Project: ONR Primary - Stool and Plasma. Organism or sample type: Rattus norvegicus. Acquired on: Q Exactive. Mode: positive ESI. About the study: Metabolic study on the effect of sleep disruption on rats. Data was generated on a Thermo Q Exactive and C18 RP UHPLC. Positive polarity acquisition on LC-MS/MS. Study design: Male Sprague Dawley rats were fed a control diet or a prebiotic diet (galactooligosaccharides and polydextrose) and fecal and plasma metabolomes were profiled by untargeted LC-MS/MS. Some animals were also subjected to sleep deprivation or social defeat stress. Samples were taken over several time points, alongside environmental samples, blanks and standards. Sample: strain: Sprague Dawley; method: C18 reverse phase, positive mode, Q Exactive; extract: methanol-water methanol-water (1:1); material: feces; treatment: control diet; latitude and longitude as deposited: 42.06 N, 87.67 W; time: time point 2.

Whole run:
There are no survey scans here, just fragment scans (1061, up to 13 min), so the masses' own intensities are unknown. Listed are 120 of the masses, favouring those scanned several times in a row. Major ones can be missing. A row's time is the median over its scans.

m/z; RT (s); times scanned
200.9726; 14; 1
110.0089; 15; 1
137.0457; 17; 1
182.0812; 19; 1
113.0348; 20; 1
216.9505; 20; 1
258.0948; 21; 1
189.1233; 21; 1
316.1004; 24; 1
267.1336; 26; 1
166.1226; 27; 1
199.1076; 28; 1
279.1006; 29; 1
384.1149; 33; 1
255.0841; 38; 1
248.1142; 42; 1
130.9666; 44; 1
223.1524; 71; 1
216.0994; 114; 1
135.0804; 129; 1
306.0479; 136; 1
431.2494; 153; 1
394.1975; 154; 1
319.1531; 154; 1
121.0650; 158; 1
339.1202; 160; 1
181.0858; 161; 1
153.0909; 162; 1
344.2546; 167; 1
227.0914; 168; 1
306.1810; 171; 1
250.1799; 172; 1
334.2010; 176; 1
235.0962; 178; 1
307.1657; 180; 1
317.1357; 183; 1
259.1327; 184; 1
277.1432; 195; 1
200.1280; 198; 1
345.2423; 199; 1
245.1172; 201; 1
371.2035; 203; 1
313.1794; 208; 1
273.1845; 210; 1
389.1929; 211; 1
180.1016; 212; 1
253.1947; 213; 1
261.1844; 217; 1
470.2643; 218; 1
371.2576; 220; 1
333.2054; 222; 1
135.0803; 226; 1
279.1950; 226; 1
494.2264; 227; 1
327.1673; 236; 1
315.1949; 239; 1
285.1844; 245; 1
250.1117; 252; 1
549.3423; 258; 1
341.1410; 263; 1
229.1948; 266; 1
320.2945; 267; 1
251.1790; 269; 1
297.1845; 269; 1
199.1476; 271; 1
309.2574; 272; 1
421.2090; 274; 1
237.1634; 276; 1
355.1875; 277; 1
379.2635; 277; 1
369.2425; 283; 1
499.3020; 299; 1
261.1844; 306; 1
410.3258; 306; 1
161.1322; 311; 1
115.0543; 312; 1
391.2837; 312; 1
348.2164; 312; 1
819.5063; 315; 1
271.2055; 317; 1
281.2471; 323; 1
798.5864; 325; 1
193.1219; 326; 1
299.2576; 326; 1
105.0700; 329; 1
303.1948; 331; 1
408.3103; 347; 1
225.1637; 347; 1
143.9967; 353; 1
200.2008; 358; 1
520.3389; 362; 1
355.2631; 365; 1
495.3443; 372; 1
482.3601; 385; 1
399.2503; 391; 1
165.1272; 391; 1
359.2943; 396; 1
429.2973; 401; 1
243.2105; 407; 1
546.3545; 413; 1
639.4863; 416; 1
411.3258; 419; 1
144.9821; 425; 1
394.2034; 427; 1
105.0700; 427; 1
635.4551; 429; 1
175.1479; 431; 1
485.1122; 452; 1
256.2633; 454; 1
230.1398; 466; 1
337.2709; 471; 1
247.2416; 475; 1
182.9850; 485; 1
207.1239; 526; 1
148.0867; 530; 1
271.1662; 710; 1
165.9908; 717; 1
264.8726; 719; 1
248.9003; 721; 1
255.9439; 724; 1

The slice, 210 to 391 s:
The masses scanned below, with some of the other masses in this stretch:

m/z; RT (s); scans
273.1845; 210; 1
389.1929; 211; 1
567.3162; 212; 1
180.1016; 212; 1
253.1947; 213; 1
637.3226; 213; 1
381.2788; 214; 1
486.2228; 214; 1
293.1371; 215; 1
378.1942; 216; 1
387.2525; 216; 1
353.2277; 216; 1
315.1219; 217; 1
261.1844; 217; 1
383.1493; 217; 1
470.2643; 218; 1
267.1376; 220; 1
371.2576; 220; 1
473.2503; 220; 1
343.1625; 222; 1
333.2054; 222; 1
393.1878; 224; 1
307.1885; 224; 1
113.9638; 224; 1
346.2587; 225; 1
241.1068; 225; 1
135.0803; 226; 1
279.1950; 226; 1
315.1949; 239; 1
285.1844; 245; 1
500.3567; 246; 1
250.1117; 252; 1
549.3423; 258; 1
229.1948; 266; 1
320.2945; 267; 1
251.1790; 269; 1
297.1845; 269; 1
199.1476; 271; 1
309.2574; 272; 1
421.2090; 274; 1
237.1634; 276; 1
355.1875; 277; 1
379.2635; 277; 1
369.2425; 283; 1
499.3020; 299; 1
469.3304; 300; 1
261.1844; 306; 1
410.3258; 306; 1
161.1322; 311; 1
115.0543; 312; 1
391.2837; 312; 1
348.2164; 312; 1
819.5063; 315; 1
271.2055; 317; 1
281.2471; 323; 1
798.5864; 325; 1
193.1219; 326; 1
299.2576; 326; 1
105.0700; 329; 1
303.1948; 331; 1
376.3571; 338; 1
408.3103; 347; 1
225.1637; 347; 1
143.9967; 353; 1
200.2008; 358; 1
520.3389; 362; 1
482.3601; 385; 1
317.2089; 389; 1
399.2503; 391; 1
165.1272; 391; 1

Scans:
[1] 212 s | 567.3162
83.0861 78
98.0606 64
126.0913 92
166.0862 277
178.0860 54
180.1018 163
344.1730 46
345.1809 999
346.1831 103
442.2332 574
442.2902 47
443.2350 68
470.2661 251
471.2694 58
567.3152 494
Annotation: Small ions: 126.0913 C7H12NO+, 98.0606 C5H8NO+, 83.0861 C6H11+.

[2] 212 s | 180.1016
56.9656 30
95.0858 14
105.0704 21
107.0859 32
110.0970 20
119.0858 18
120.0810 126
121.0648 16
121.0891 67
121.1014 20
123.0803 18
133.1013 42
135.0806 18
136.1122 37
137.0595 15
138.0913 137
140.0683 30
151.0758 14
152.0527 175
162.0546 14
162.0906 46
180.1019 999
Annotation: The ion is C10H14NO2+.
Peaks: m/z 180.1019 precursor; m/z 151.0758 C9H11O2+ (CH3N lost); m/z 138.0913 C8H12NO+ (C2H2O lost); m/z 137.0595 C8H9O2+ (C2H5N lost); m/z 136.1122 C9H14N+ (CO2 lost); m/z 135.0806 C9H11O+ (CH3NO lost); m/z 123.0803 C8H11O+ (C2H3NO lost); m/z 121.1014 C9H13+ (CHNO2 lost); m/z 121.0891 C8H11N+•; m/z 121.0648 C8H9O+ (C2H5NO lost); m/z 120.0810 C8H10N+ (C2H4O2 lost); m/z 119.0858 C9H11+ (CH3NO2 lost); m/z 110.0970 C7H12N+ (C3H2O2 lost); m/z 107.0859 C8H11+ (C2H3NO2 lost); m/z 105.0704 C8H9+ (C2H5NO2 lost); m/z 95.0858 C7H11+ (C3H3NO2 lost)

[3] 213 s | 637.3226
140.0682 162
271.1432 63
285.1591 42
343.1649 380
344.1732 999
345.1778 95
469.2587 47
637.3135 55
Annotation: Ion formula probably C34H45N4O8+. This ion alone may not settle the call.
Peaks: m/z 469.2587 C28H37O6+ (C6H8N4O2 lost); m/z 344.1732 C19H24N2O4+•; m/z 343.1649 C19H23N2O4+

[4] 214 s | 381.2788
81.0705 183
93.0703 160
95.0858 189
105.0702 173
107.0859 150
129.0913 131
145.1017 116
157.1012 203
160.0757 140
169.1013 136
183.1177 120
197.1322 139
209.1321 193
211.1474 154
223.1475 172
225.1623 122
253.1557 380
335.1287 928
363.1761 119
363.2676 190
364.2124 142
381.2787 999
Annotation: The ion is C26H37O2+.

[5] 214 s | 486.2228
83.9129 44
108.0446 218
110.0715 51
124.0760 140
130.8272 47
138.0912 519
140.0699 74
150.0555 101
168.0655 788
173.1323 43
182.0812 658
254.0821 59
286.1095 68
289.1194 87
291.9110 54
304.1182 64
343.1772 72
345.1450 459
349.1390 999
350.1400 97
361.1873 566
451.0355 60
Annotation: Small ions: 168.0655 C8H10NO3+, 138.0912 C8H12NO+, 124.0760 C7H10NO+, 110.0715 C5H8N3+, 108.0446 C6H6NO+.

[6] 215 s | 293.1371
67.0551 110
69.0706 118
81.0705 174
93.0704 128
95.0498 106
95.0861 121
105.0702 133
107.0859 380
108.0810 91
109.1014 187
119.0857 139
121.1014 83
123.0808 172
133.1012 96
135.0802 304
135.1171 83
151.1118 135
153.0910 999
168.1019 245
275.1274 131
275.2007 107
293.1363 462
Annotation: Likely formula C16H20O5 ([M+H]+, ion C16H21O5+).
Peaks: m/z 293.1363 precursor; m/z 275.1274 C16H19O4+ (H2O lost); m/z 153.0910 C9H13O2+ (C7H8O3 lost); m/z 151.1118 C10H15O+ (C6H6O4 lost); m/z 135.1171 C10H15+ (C6H6O5 lost); m/z 135.0802 C9H11O+ (C7H10O4 lost); m/z 133.1012 C10H13+ (C6H8O5 lost); m/z 123.0808 C8H11O+ (C8H10O4 lost); m/z 121.1014 C9H13+ (C7H8O5 lost); m/z 119.0857 C9H11+ (C7H10O5 lost); m/z 109.1014 C8H13+ (C8H8O5 lost); m/z 107.0859 C8H11+ (C8H10O5 lost); m/z 105.0702 C8H9+ (C8H12O5 lost); m/z 95.0861 C7H11+ (C9H10O5 lost); m/z 95.0498 C6H7O+ (C10H14O4 lost); m/z 93.0704 C7H9+; m/z 81.0705 C6H9+; m/z 69.0706 C5H9+; m/z 67.0551 C5H7+

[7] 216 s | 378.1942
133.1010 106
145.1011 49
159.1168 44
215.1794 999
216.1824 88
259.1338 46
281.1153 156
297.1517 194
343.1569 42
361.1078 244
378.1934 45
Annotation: Small ions: 133.1010 C10H13+. Candidate ion formulas, none certain: C17H32NO6S+ 0.21.

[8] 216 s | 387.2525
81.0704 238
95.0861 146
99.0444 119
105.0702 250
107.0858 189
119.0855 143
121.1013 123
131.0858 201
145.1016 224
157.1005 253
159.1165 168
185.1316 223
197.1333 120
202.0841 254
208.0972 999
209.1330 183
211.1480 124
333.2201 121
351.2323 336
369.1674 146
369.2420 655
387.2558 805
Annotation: The ion is C24H35O4+. Likely class: Steroids and steroid derivatives.
Peaks: m/z 387.2558 precursor; m/z 369.2420 C24H33O3+ (H2O lost); m/z 351.2323 C24H31O2+ (2 H2O lost); m/z 211.1480 C16H19+ (C8H16O4 lost); m/z 209.1330 C16H17+ (C8H18O4 lost); m/z 197.1333 C15H17+ (C9H18O4 lost); m/z 159.1165 C12H15+; m/z 157.1005 C12H13+; m/z 145.1016 C11H13+; m/z 131.0858 C10H11+; m/z 121.1013 C9H13+; m/z 119.0855 C9H11+; m/z 107.0858 C8H11+; m/z 105.0702 C8H9+; m/z 99.0444 C5H7O2+; m/z 95.0861 C7H11+; m/z 81.0704 C6H9+

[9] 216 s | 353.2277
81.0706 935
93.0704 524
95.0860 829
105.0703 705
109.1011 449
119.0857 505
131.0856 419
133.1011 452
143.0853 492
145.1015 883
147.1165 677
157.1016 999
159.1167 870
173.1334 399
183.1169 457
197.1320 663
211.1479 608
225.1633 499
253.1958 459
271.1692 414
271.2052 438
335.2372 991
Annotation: Small ions: 173.1334 C13H17+, 159.1167 C12H15+, 157.1016 C12H13+, 145.1015 C11H13+, 143.0853 C11H11+, 133.1011 C10H13+, 131.0856 C10H11+, 119.0857 C9H11+, 109.1011 C8H13+, 105.0703 C8H9+, 95.0860 C7H11+, 93.0704 C7H9+, 81.0706 C6H9+.

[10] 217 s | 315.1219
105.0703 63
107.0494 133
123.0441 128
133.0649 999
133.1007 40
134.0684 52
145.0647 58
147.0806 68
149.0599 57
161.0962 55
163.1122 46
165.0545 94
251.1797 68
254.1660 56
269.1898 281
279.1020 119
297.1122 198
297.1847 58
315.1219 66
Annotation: Likely formula C18H18O5 ([M+H]+, ion C18H19O5+). Likely class: Furanoid lignans.
Peaks: m/z 315.1219 precursor; m/z 297.1122 C18H17O4+ (H2O lost); m/z 279.1020 C18H15O3+ (2 H2O lost); m/z 165.0545 C9H9O3+ (C9H10O2 lost); m/z 163.1122 C11H15O+ (C7H4O4 lost); m/z 161.0962 C11H13O+ (C7H6O4 lost); m/z 149.0599 C9H9O2+ (C9H10O3 lost); m/z 147.0806 C10H11O+ (C8H8O4 lost); m/z 145.0647 C10H9O+ (C8H10O4 lost); m/z 133.1007 C10H13+ (C8H6O5 lost); m/z 133.0649 C9H9O+ (C9H10O4 lost); m/z 123.0441 C7H7O2+ (C11H12O3 lost); m/z 107.0494 C7H7O+; m/z 105.0703 C8H9+
Structure candidates for C18H18O5 [M+H]+, most likely first: 5-Hydroxyenterolactone, O=C1OCC(Cc2cccc(O)c2)C1Cc1cc(O)cc(O)c1 0.26; 4'-Hydroxyenterolactone, O=C1OCC(Cc2ccc(O)c(O)c2)C1Cc1cccc(O)c1 0.10; 4-Hydroxyenterolactone, O=C1OCC(Cc2cccc(O)c2)C1Cc1ccc(O)c(O)c1 0.08; 6'-Hydroxyenterolactone, O=C1OCC(Cc2cc(O)ccc2O)C1Cc1cccc(O)c1 0.04; 6-Hydroxyenterolactone, O=C1OCC(Cc2cccc(O)c2)C1Cc1cc(O)ccc1O 0.04; something else 0.48

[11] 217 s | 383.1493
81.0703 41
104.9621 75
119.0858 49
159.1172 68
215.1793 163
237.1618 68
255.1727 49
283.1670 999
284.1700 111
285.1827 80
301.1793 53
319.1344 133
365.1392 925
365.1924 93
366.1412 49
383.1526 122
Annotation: Ion formula probably C17H28NaO6S+.
Peaks: m/z 383.1526 precursor; m/z 365.1392 C17H26NaO5S+ (H2O lost); m/z 319.1344 C16H24NaO3S+ (CH2O2 + H2O lost); m/z 285.1827 C17H26NaO2+ (H2O4S lost); m/z 255.1727 C16H24NaO+ (CH4O5S lost); m/z 215.1793 C16H23+; m/z 159.1172 C12H15+; m/z 119.0858 C9H11+; m/z 104.9621 H2NaO3S+; m/z 81.0703 C6H9+

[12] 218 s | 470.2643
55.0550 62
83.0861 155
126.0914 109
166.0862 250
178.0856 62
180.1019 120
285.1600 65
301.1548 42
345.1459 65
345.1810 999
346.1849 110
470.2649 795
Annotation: Ion formula probably C26H36N3O5+. May be an in-source fragment.
Peaks: m/z 470.2649 precursor; m/z 345.1810 C19H25N2O4+ (C7H11NO lost); m/z 345.1459 C18H21N2O5+ (C8H15N lost); m/z 301.1548 C17H21N2O3+ (C9H15NO2 lost); m/z 285.1600 C17H21N2O2+ (C9H15NO3 lost); m/z 180.1019 C10H14NO2+; m/z 166.0862 C9H12NO2+; m/z 126.0914 C7H12NO+; m/z 83.0861 C6H11+; m/z 55.0550 C4H7+

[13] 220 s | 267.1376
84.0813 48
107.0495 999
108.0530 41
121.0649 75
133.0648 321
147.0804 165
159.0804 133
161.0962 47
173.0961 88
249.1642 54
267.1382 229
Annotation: Likely formula C18H18O2 ([M+H]+, ion C18H19O2+).
Peaks: m/z 267.1382 precursor; m/z 173.0961 C12H13O+ (C6H6O lost); m/z 161.0962 C11H13O+ (C7H6O lost); m/z 159.0804 C11H11O+ (C7H8O lost); m/z 147.0804 C10H11O+ (C8H8O lost); m/z 133.0648 C9H9O+ (C9H10O lost); m/z 121.0649 C8H9O+ (C10H10O lost); m/z 107.0495 C7H7O+ (C11H12O lost)
Structure candidates for C18H18O2 [M+H]+, most likely first: 4b,5,6,10b,11,12-hexahydrochrysene-2,8-diol, Oc1ccc2c(c1)CCC1c3ccc(O)cc3CCC21 0.08; Oc1ccc2c(c1)CCC1(C2)Cc2ccc(O)cc2C1 0.05; Oc1ccc2c(c1)CC1(CC2)Cc2ccc(O)cc2C1 0.04; something else 0.83

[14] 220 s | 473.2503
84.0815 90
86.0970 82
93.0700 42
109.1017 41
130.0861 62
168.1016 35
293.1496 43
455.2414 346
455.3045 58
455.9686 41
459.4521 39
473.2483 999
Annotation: Neutral losses: H2O to 455.2414. Small ions: 130.0861 C6H12NO2+, 109.1017 C8H13+, 93.0700 C7H9+, 86.0970 C5H12N+, 84.0815 C5H10N+.

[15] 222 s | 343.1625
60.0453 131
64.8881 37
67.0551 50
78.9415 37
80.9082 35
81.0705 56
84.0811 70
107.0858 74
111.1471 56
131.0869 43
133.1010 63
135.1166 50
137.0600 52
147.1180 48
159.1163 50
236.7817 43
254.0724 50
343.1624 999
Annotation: Likely formula C17H24N2O4 ([M+Na]+, ion C17H24N2NaO4+). This ion alone may not settle the call.
Peaks: m/z 343.1624 precursor; m/z 159.1163 C12H15+ (C5H9N2NaO4 lost); m/z 147.1180 C11H15+ (C6H9N2NaO4 lost); m/z 137.0600 C8H9O2+; m/z 135.1166 C10H15+; m/z 133.1010 C10H13+; m/z 107.0858 C8H11+; m/z 84.0811 C5H10N+; m/z 81.0705 C6H9+; m/z 67.0551 C5H7+; m/z 60.0453 C2H6NO+

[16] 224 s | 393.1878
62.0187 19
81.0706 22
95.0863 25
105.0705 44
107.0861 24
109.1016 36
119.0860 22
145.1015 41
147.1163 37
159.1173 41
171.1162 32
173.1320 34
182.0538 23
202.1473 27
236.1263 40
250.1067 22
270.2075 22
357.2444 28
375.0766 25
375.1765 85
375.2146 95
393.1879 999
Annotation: Ion formula probably C19H30NaO7+.
Peaks: m/z 393.1879 precursor; m/z 173.1320 C13H17+; m/z 171.1162 C13H15+; m/z 159.1173 C12H15+; m/z 147.1163 C11H15+; m/z 145.1015 C11H13+; m/z 119.0860 C9H11+; m/z 109.1016 C8H13+; m/z 107.0861 C8H11+; m/z 105.0705 C8H9+; m/z 95.0863 C7H11+; m/z 81.0706 C6H9+

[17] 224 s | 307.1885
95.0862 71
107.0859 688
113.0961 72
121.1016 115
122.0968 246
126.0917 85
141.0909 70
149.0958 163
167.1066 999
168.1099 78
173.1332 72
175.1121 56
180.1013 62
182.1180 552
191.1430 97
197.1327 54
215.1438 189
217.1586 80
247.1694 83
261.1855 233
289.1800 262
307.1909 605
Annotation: Ion formula probably C18H27O4+.
Peaks: m/z 307.1909 precursor; m/z 289.1800 C18H25O3+ (H2O lost); m/z 261.1855 C17H25O2+ (CH2O2 lost); m/z 247.1694 C16H23O2+ (C2H4O2 lost); m/z 217.1586 C15H21O+ (C3H6O3 lost); m/z 215.1438 C15H19O+ (C3H8O3 lost); m/z 197.1327 C15H17+; m/z 191.1430 C13H19O+ (C5H8O3 lost); m/z 175.1121 C12H15O+ (C6H12O3 lost); m/z 173.1332 C13H17+ (C5H10O4 lost); m/z 167.1066 C10H15O2+ (C8H12O2 lost); m/z 149.0958 C10H13O+ (C8H14O3 lost); m/z 141.0909 C8H13O2+ (C10H14O2 lost); m/z 121.1016 C9H13+ (C9H14O4 lost); m/z 113.0961 C7H13O+ (C11H14O3 lost); m/z 107.0859 C8H11+; m/z 95.0862 C7H11+

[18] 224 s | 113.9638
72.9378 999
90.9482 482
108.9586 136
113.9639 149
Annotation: Likely iron adduct ion: FeC2H4NO+.

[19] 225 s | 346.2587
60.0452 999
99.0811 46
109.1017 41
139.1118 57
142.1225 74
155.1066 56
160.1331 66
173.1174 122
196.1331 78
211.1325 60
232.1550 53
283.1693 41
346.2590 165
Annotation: Small ions: 173.1174 C9H17O3+, 160.1331 C8H18NO2+, 155.1066 C9H15O2+, 142.1225 C8H16NO+, 139.1118 C9H15O+.

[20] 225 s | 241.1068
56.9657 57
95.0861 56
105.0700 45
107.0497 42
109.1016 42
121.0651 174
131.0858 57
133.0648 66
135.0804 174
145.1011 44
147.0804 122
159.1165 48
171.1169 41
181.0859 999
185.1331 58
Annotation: Likely formula C12H16O5 ([M+H]+, ion C12H17O5+).
Peaks: m/z 181.0859 C10H13O3+ (C2H4O2 lost); m/z 147.0804 C10H11O+ (C2H6O4 lost); m/z 145.1011 C11H13+ (CH4O5 lost); m/z 135.0804 C9H11O+ (C3H6O4 lost); m/z 133.0648 C9H9O+ (C3H8O4 lost); m/z 131.0858 C10H11+ (C2H6O5 lost); m/z 121.0651 C8H9O+ (C4H8O4 lost); m/z 109.1016 C8H13+ (C4H4O5 lost); m/z 107.0497 C7H7O+ (C5H10O4 lost); m/z 105.0700 C8H9+ (C4H8O5 lost); m/z 95.0861 C7H11+ (C5H6O5 lost)

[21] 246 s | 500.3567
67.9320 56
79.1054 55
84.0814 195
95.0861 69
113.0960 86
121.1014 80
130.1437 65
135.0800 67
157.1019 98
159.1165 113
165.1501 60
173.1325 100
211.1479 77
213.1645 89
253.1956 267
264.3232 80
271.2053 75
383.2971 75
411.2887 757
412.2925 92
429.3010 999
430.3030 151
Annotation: Likely formula C27H46O7 ([M+NH4]+, ion C27H50NO7+). Likely class: Steroids and steroid derivatives.
Peaks: m/z 429.3010 C27H41O4+; m/z 271.2053 C19H27O+; m/z 253.1956 C19H25+; m/z 213.1645 C16H21+; m/z 211.1479 C16H19+; m/z 173.1325 C13H17+; m/z 159.1165 C12H15+; m/z 157.1019 C12H13+; m/z 135.0800 C9H11O+; m/z 121.1014 C9H13+; m/z 113.0960 C7H13O+; m/z 95.0861 C7H11+

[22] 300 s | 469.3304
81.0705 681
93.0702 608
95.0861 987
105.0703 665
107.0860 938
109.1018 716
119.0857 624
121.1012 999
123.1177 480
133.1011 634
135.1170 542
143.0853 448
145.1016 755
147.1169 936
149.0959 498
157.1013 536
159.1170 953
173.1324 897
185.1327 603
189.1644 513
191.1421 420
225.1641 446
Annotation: Likely formula C30H44O4 ([M+H]+, ion C30H45O4+). Likely class: Prenol lipids.
Peaks: m/z 225.1641 C17H21+; m/z 189.1644 C14H21+; m/z 185.1327 C14H17+; m/z 173.1324 C13H17+; m/z 159.1170 C12H15+; m/z 157.1013 C12H13+; m/z 149.0959 C10H13O+; m/z 147.1169 C11H15+; m/z 145.1016 C11H13+; m/z 143.0853 C11H11+; m/z 135.1170 C10H15+; m/z 133.1011 C10H13+; m/z 123.1177 C9H15+; m/z 121.1012 C9H13+; m/z 119.0857 C9H11+; m/z 109.1018 C8H13+; m/z 107.0860 C8H11+; m/z 105.0703 C8H9+; m/z 95.0861 C7H11+; m/z 93.0702 C7H9+; m/z 81.0705 C6H9+
Structure candidates for C30H44O4 [M+H]+, most likely first: CC1(C(=O)O)CCC2(C)CCC3(C)C(=C2C1)CC(=O)C1C2(C)CCC(=O)C(C)(C)C2CCC13C 0.08; CC1(C)CCC23CCC4(C)C(CCC5C6(C)CC(=O)C(=O)C(C)(C)C6CCC54C)C2C1OC3=O 0.03; something else 0.89

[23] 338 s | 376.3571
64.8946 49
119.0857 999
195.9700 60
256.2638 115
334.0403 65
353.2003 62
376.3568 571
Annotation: The ion is C25H46NO+.
Peaks: m/z 376.3568 precursor; m/z 256.2638 C16H34NO+ (C9H12 lost); m/z 119.0857 C9H11+
Structure candidates for C25H45NO [M+H]+, most likely first: CCCCNC(C)C1CCC2C3CCC4CC(O)CCC4(C)C3CCC12C 0.11; CCC1C(O)C2C3CCC(C(C)CCN)C3(C)CCC2C2(C)CCCCC12 0.07; CN(C)Cc1cc(C(C)(C)CC(C)(C)C)cc(C(C)(C)CC(C)(C)C)c1O 0.07; CCCCCCCCc1cc(CN(C)C)c(O)c(C(C)(C)CC(C)(C)C)c1 0.03; something else 0.72

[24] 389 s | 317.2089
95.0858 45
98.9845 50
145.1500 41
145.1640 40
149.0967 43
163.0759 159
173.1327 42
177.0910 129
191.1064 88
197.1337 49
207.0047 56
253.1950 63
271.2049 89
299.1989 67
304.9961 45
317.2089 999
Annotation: The ion is C18H30NaO3+. This ion alone may not settle the call.
Peaks: m/z 317.2089 precursor; m/z 299.1989 C18H28NaO2+ (H2O lost); m/z 197.1337 C15H17+; m/z 191.1064 C12H15O2+; m/z 177.0910 C11H13O2+; m/z 173.1327 C13H17+; m/z 163.0759 C10H11O2+; m/z 149.0967 C10H13O+ (C8H17NaO2 lost); m/z 95.0858 C7H11+

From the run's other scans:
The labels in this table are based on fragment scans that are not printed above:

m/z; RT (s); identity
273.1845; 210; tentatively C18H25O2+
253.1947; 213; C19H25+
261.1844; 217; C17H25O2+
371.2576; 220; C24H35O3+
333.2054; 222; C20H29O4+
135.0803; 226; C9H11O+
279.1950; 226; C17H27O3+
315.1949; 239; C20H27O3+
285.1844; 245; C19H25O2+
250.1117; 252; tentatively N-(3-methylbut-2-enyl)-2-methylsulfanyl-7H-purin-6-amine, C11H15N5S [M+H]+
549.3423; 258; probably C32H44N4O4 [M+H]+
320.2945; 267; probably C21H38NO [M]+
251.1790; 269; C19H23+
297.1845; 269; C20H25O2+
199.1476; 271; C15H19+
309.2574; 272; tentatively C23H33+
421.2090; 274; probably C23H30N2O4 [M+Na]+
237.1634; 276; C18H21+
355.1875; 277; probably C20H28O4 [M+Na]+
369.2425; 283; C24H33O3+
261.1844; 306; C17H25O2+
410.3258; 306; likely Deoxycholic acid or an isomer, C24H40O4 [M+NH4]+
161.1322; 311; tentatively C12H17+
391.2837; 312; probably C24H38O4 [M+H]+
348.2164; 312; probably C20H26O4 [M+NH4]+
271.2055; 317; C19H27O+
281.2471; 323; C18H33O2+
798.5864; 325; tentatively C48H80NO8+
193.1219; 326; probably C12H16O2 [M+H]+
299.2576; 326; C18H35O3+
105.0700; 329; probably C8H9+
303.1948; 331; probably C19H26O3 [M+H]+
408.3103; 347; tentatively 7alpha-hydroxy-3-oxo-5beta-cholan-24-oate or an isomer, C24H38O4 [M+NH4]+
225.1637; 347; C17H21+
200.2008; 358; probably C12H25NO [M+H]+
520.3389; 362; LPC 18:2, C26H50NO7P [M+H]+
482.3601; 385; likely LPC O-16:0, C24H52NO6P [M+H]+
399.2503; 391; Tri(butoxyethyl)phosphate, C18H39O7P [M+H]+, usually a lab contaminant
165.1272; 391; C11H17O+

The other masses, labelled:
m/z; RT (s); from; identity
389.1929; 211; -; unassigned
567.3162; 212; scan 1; unassigned
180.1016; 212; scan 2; C10H14NO2+
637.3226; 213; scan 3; tentatively C34H45N4O8+
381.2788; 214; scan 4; probably C26H37O2+
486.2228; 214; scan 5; unassigned
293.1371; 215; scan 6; probably C16H20O5 [M+H]+
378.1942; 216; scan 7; unassigned
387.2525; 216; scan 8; C24H35O4+
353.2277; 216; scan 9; unassigned
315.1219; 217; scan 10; probably C18H18O5 [M+H]+
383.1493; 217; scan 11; tentatively C17H28NaO6S+
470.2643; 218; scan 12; tentatively C26H36N3O5+
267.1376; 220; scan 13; probably C18H18O2 [M+H]+
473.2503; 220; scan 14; unassigned
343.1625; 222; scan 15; probably C17H24N2O4 [M+Na]+
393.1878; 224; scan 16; tentatively C19H30NaO7+
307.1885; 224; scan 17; tentatively C18H27O4+
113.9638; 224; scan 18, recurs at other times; probably an iron adduct ion (perhaps background, or a peak's tail)
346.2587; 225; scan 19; unassigned
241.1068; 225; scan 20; probably C12H16O5 [M+H]+
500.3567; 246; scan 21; probably C27H46O7 [M+NH4]+
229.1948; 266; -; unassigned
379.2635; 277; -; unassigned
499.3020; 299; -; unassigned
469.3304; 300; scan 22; probably C30H44O4 [M+H]+
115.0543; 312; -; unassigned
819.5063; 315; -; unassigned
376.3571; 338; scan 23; C25H46NO+
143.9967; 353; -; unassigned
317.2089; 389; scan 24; probably C18H30NaO3+